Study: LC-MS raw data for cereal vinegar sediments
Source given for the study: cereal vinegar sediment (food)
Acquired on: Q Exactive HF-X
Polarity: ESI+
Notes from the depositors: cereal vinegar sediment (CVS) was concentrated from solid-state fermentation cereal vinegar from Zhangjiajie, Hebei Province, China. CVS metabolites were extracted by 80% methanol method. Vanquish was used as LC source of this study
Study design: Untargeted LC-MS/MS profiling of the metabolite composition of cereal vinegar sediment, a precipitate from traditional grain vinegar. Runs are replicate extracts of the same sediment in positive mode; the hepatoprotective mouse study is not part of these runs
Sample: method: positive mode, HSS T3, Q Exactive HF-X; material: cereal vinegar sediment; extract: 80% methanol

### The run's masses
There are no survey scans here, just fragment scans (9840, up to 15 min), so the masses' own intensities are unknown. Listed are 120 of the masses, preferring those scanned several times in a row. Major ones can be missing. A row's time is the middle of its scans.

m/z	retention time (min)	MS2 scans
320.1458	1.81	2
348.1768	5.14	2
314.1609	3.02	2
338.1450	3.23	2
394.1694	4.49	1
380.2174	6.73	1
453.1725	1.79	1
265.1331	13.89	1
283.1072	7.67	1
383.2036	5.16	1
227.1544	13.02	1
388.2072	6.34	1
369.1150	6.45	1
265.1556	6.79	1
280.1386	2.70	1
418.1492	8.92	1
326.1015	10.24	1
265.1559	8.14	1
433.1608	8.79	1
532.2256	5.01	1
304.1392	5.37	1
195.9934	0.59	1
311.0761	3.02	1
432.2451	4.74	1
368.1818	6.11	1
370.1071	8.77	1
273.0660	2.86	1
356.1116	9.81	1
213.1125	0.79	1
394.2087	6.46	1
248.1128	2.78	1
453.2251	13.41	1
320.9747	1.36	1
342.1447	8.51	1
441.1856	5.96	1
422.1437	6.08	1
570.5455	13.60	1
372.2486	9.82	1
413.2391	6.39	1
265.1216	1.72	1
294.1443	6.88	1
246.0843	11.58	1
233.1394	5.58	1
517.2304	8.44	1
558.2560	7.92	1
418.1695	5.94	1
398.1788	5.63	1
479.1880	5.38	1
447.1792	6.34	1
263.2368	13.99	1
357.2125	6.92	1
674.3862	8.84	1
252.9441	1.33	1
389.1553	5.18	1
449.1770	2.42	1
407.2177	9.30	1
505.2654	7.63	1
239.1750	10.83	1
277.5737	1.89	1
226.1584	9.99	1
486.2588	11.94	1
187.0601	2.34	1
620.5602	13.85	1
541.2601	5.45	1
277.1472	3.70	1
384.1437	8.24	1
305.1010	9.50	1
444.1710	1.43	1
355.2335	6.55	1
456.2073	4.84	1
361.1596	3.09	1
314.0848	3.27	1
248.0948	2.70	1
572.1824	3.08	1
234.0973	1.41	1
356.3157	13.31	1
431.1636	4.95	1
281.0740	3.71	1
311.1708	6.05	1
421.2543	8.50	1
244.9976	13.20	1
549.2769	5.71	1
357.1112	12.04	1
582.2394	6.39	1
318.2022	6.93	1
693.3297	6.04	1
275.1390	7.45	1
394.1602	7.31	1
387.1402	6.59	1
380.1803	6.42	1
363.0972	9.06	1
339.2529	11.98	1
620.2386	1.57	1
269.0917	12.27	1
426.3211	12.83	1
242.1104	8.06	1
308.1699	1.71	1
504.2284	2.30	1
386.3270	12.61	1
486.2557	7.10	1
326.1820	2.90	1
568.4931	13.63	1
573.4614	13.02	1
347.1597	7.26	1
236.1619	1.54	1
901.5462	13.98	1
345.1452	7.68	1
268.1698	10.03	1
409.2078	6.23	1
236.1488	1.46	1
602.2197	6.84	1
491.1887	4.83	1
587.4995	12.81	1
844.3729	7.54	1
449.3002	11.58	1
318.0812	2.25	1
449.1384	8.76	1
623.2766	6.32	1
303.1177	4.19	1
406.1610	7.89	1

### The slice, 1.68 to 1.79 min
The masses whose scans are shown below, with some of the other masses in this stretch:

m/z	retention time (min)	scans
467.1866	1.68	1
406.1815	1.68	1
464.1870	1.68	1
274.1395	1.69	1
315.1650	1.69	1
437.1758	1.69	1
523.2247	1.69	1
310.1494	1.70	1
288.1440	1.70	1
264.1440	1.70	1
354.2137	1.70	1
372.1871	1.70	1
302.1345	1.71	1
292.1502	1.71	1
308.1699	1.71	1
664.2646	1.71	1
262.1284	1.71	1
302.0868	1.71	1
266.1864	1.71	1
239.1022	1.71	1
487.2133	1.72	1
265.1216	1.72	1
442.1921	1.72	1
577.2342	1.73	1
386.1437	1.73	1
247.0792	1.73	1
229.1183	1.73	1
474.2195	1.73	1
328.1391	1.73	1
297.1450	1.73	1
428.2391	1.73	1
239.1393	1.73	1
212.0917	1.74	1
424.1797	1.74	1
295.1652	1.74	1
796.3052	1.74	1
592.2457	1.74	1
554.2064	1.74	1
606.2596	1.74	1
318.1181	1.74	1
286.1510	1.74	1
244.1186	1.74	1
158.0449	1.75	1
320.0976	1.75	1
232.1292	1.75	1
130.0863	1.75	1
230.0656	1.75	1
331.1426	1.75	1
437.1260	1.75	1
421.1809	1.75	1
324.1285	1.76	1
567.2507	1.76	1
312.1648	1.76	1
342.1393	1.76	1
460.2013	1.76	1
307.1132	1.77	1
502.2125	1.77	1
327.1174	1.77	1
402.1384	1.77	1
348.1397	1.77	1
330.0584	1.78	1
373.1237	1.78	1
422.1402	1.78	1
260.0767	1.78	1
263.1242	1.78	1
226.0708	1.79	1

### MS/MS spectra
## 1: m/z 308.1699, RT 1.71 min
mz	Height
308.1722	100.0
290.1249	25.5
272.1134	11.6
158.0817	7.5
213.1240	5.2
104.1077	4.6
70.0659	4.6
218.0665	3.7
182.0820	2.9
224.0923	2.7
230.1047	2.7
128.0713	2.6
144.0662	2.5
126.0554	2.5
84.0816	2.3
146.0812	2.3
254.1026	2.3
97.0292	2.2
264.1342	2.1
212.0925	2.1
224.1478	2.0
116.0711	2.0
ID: By mass alone: 158.0817 C7H12NO3+, 144.0662 C6H10NO3+, 128.0713 C6H10NO2+, 104.1077 C5H14NO+, 70.0659 C4H8N+. Commonly read as 104.1077 (choline), 70.0659 (proline immonium), though other structures fit.

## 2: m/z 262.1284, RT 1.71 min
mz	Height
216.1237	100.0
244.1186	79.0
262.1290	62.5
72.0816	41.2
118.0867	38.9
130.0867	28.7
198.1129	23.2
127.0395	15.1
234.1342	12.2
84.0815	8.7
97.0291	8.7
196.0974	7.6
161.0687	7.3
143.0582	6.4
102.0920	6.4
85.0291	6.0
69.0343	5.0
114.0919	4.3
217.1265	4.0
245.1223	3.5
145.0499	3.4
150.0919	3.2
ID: Composition C11H20NO6+; not identified further. Confidence 1.00. Class: Carboxylic acids and derivatives.

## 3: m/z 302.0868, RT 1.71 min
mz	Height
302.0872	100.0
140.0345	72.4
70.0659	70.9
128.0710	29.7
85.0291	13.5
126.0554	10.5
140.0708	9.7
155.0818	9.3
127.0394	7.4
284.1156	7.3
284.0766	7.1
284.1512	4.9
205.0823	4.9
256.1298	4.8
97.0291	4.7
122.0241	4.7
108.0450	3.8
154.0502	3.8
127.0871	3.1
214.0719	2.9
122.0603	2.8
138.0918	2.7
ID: Composition C12H16NO8+; not identified further. Confidence 0.98.

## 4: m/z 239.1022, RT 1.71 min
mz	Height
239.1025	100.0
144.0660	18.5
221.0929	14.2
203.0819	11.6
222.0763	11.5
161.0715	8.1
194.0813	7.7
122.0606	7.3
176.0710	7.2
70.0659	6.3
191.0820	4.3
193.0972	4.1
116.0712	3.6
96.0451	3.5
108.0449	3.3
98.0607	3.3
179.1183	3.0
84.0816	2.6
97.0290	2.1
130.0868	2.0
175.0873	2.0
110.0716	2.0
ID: Composition C11H15N2O4+; not identified further. Confidence 1.00. Class: Carboxylic acids and derivatives.

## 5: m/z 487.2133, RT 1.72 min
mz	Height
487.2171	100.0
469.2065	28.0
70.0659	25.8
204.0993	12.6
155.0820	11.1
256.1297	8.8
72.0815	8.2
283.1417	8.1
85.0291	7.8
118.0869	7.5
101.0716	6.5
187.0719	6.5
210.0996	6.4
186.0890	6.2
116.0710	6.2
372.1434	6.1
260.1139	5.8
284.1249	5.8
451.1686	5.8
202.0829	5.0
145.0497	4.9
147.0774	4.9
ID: Formula candidates: C19H31N6O9+, score 0.23. By mass alone: 155.0820 C7H11N2O2+, 118.0869 C5H12NO2+, 85.0291 C4H5O2+, 72.0815 C4H10N+, 70.0659 C4H8N+. Commonly read as 70.0659 (proline immonium), though other structures fit.

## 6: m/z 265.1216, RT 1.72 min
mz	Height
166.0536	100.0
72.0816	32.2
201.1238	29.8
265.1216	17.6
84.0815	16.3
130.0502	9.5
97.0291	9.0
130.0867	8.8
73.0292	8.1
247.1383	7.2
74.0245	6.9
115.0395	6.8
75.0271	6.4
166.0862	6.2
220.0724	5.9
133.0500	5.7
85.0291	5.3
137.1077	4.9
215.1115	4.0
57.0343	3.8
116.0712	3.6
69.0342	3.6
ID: Likely formula C10H20N2O4S ([M+H]+, ion C10H21N2O4S+). Confidence 0.93. Class: Carboxylic acids and derivatives.
Candidates for C10H20N2O4S [M+H]+, with the chance of each:
  34% CC(C)C(N)C(=O)NC(CC[S+](C)[O-])C(=O)O
  66% not listed

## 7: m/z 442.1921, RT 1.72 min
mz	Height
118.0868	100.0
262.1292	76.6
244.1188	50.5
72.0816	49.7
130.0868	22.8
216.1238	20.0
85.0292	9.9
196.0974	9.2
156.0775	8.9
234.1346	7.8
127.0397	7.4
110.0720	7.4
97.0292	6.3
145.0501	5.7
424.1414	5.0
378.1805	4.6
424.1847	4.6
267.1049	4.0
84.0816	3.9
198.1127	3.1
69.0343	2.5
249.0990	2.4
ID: Composition C17H32NO12+; not identified further. Confidence 1.00.

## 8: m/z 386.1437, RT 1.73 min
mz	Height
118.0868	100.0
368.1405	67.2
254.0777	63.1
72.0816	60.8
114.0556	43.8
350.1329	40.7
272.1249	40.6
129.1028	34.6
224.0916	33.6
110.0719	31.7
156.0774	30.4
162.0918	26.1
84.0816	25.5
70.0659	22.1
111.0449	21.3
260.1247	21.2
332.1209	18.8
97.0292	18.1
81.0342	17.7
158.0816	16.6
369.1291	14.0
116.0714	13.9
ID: Losses from the precursor: C6H10O5 to 224.0916. By mass alone: 129.1028 C6H13N2O+, 118.0868 C5H12NO2+, 114.0556 C5H8NO2+, 110.0719 C5H8N3+, 72.0816 C4H10N+. Commonly read as 110.0719 (histidine immonium), though other structures fit.

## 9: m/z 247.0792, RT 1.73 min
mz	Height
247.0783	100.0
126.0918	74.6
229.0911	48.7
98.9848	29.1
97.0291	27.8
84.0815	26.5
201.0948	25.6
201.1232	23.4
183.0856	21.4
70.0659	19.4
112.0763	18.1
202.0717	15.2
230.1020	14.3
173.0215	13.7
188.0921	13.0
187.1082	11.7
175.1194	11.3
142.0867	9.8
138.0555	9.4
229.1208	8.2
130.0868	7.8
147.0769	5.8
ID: By mass alone: 126.0918 C7H12NO+, 112.0763 C6H10NO+, 97.0291 C5H5O2+, 84.0815 C5H10N+, 70.0659 C4H8N+. Commonly read as 84.0815 (lysine or pipecolate immonium), 70.0659 (proline immonium), though other structures fit.

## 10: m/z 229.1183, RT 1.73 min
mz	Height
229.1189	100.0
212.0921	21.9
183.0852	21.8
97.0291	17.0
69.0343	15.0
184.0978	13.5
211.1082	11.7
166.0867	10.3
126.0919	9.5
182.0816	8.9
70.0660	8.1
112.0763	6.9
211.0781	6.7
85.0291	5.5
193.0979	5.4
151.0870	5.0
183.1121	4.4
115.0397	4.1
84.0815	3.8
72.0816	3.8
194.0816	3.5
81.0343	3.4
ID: Composition C10H17N2O4+; not identified further. Confidence 0.99.

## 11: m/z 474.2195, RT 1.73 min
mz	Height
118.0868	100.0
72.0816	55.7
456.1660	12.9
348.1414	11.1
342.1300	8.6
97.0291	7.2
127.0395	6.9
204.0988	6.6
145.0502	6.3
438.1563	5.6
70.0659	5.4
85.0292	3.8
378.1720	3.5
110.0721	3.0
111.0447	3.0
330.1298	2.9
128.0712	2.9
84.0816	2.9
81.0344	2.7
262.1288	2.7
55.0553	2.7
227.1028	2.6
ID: By mass alone: 145.0502 C6H9O4+, 127.0395 C6H7O3+, 118.0868 C5H12NO2+, 97.0291 C5H5O2+, 72.0816 C4H10N+.

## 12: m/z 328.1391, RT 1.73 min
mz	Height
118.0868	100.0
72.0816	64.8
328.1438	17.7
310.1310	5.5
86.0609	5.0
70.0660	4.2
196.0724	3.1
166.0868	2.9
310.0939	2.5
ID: Composition C15H22NO7+; not identified further. Confidence 0.97.

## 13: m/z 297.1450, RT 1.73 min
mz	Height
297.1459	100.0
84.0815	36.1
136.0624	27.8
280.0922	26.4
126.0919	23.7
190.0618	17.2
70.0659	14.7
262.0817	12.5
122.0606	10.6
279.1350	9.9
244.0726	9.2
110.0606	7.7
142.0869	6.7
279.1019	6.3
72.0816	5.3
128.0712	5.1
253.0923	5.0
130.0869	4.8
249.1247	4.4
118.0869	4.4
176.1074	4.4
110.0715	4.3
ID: Losses from the precursor: H2O to 279.1350. By mass alone: 136.0624 C5H6N5+, 126.0919 C7H12NO+, 122.0606 C7H8NO+, 84.0815 C5H10N+, 70.0659 C4H8N+. Commonly read as 136.0624 (protonated adenine), 84.0815 (lysine or pipecolate immonium), 70.0659 (proline immonium), though other structures fit.

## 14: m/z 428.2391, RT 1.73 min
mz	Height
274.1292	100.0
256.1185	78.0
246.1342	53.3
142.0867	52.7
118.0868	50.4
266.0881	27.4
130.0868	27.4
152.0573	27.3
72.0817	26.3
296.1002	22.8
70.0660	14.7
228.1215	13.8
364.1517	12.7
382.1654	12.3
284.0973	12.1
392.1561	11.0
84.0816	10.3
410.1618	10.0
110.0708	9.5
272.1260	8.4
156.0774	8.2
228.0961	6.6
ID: Best ion formula, uncertain: C20H34N3O7+. Confidence 0.53.

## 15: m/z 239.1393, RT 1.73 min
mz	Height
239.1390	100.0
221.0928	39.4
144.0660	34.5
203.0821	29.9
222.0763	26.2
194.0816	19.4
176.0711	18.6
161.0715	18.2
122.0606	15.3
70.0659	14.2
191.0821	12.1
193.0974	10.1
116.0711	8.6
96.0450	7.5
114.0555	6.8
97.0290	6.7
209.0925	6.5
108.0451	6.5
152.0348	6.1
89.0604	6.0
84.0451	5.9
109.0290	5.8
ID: Reads as calcium adduct ion (CaC6H23N4O3+). Confidence 0.54.

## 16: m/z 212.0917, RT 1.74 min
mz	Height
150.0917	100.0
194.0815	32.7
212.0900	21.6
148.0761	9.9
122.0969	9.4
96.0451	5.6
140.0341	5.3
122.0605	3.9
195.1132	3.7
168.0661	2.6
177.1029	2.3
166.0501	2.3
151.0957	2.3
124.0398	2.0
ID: Composition C10H14NO4+; not identified further. Confidence 1.00.

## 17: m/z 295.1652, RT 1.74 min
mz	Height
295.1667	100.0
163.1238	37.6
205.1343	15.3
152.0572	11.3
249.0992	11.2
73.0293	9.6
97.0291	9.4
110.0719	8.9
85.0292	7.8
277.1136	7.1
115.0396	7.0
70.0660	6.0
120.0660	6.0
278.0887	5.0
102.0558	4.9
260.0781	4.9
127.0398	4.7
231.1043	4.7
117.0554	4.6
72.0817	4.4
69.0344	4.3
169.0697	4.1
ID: Best ion formula, uncertain: C15H23N2O4+. The call may need more than this one scan. Confidence 0.54.
Candidates for C15H22N2O4 [M+H]+, with the chance of each:
  11% H-Tyr-Ile-OH, CCC(C)C(NC(=O)C(N)Cc1ccc(O)cc1)C(=O)O
  89% not listed

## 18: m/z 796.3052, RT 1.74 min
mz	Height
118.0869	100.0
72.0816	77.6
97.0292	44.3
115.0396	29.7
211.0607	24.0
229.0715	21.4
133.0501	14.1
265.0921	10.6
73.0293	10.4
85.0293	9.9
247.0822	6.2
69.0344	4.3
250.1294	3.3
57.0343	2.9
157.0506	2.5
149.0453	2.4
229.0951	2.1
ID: By mass alone: 133.0501 C5H9O4+, 118.0869 C5H12NO2+, 115.0396 C5H7O3+, 97.0292 C5H5O2+, 72.0816 C4H10N+.

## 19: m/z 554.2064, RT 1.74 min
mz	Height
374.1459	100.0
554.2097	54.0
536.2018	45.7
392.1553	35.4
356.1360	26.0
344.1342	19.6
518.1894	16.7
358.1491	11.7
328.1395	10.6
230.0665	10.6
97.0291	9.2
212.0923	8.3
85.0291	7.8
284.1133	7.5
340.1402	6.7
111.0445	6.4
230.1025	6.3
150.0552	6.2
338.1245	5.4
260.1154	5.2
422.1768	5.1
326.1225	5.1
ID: Losses from the precursor: C6H10O5 to 392.1553, C6H12O6 to 374.1459. By mass alone: 150.0552 C8H8NO2+, 111.0445 C6H7O2+, 97.0291 C5H5O2+, 85.0291 C4H5O2+.

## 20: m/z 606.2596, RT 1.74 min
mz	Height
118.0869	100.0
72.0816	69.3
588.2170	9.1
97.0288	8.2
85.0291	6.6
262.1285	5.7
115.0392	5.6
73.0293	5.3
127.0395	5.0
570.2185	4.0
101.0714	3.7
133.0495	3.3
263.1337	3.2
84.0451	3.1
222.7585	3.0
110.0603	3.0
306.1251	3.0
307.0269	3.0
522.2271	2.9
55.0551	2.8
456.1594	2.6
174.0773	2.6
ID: By mass alone: 118.0869 C5H12NO2+, 115.0392 C5H7O3+, 97.0288 C5H5O2+, 85.0291 C4H5O2+, 72.0816 C4H10N+.

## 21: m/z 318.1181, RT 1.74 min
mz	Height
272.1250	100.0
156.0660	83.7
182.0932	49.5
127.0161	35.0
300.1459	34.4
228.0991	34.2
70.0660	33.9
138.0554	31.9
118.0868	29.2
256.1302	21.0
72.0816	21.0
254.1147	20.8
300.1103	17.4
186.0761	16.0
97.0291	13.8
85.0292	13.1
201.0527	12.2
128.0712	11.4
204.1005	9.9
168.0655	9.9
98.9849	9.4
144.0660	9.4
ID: Losses from the precursor: H2O to 300.1103, C5H8O4 to 186.0761, C6H10O5 to 156.0660, C6H12O6 to 138.0554. By mass alone: 156.0660 C7H10NO3+, 138.0554 C7H8NO2+, 118.0868 C5H12NO2+, 72.0816 C4H10N+, 70.0660 C4H8N+. Commonly read as 70.0660 (proline immonium), though other structures fit.

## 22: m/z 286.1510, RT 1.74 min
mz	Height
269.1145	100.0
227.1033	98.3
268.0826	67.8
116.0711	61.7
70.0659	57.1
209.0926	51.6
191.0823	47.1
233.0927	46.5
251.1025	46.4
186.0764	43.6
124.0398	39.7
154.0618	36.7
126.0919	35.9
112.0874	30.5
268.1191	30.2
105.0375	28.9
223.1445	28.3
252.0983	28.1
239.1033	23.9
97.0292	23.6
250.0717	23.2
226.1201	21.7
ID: By mass alone: 154.0618 C6H8N3O2+, 112.0874 C5H10N3+, 70.0659 C4H8N+. Commonly read as 70.0659 (proline immonium), though other structures fit.

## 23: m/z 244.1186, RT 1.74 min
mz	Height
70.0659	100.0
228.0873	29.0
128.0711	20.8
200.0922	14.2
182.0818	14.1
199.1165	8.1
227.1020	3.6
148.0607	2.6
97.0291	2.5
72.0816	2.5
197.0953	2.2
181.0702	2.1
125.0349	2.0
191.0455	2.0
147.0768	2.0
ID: Formula candidates: C11H18NO5+, score 0.33. By mass alone: 128.0711 C6H10NO2+, 70.0659 C4H8N+. Commonly read as 70.0659 (proline immonium), though other structures fit.

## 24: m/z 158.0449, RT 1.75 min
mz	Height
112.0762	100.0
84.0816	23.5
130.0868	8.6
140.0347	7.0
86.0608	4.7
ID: By mass alone: 140.0347 C6H6NO3+.

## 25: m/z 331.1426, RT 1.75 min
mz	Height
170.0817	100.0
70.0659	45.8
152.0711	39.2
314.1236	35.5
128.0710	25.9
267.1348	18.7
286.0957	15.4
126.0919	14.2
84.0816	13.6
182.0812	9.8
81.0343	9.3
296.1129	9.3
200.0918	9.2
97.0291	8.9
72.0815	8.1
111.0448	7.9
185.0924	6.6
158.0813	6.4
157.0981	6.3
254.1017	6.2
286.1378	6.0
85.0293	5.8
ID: By mass alone: 170.0817 C8H12NO3+, 152.0711 C8H10NO2+, 128.0710 C6H10NO2+, 126.0919 C7H12NO+, 70.0659 C4H8N+. Commonly read as 70.0659 (proline immonium), though other structures fit.

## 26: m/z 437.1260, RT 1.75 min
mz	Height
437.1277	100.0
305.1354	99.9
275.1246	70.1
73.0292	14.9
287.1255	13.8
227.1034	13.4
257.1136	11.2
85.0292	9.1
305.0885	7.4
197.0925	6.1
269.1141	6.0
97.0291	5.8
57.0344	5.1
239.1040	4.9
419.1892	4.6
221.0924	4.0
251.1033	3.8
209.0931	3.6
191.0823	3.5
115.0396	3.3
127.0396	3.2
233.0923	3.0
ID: By mass alone: 97.0291 C5H5O2+, 85.0292 C4H5O2+, 73.0292 C3H5O2+.

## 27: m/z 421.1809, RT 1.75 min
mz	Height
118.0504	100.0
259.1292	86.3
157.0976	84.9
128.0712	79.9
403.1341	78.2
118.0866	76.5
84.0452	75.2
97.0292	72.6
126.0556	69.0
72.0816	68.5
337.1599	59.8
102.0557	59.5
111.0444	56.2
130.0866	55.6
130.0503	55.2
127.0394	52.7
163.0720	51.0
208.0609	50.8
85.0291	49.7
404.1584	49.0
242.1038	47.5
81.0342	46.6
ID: Formula candidates: C17H29N2O10+, score 0.85. Losses from the precursor: C6H10O5 to 259.1292. By mass alone: 157.0976 C7H13N2O2+, 128.0712 C6H10NO2+, 118.0866 C5H12NO2+, 118.0504 C4H8NO3+, 84.0452 C4H6NO+. Commonly read as 84.0452 (glutamate or glutamine fragment), though other structures fit.

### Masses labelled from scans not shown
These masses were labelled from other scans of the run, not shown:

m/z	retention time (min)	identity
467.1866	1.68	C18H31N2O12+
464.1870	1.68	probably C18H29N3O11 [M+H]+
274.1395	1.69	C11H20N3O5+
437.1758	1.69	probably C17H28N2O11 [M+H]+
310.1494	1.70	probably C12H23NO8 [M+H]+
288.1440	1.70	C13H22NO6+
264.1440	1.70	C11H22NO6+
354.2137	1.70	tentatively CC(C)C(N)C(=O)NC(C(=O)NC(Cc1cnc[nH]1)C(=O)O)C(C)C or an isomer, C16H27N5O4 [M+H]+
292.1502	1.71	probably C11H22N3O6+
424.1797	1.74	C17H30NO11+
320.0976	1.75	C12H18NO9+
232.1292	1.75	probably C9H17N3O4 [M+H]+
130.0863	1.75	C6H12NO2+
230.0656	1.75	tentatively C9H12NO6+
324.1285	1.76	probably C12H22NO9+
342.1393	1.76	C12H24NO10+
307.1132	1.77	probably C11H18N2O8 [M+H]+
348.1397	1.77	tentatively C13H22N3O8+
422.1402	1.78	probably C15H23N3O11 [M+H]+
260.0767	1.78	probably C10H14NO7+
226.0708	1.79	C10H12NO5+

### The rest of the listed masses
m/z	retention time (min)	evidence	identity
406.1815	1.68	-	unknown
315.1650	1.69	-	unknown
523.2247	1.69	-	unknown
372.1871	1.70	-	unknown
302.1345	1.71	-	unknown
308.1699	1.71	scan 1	unknown
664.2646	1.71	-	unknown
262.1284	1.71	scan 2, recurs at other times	C11H20NO6+ (perhaps background, or a peak's tail)
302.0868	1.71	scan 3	C12H16NO8+
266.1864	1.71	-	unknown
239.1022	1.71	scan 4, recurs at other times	C11H15N2O4+ (perhaps background, or a peak's tail)
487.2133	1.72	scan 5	unknown
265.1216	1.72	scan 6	probably C10H20N2O4S [M+H]+
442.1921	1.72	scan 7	C17H32NO12+
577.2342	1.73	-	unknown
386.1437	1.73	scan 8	unknown
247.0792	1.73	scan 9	unknown
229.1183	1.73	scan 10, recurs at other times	C10H17N2O4+ (perhaps background, or a peak's tail)
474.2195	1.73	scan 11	unknown
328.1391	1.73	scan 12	C15H22NO7+
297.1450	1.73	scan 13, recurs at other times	unknown (perhaps background, or a peak's tail)
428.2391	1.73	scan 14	tentatively C20H34N3O7+
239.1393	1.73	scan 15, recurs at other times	probably a calcium adduct ion (perhaps background, or a peak's tail)
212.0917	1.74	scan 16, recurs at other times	C10H14NO4+ (perhaps background, or a peak's tail)
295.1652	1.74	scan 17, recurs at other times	tentatively C15H23N2O4+ (perhaps background, or a peak's tail)
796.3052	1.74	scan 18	unknown
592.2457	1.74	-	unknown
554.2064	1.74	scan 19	unknown
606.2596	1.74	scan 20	unknown
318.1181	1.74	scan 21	unknown
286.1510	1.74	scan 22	unknown
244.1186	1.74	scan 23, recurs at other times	unknown (perhaps background, or a peak's tail)
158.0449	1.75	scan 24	unknown
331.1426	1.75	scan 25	unknown
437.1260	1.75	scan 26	unknown
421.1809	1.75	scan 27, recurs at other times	unknown (perhaps background, or a peak's tail)
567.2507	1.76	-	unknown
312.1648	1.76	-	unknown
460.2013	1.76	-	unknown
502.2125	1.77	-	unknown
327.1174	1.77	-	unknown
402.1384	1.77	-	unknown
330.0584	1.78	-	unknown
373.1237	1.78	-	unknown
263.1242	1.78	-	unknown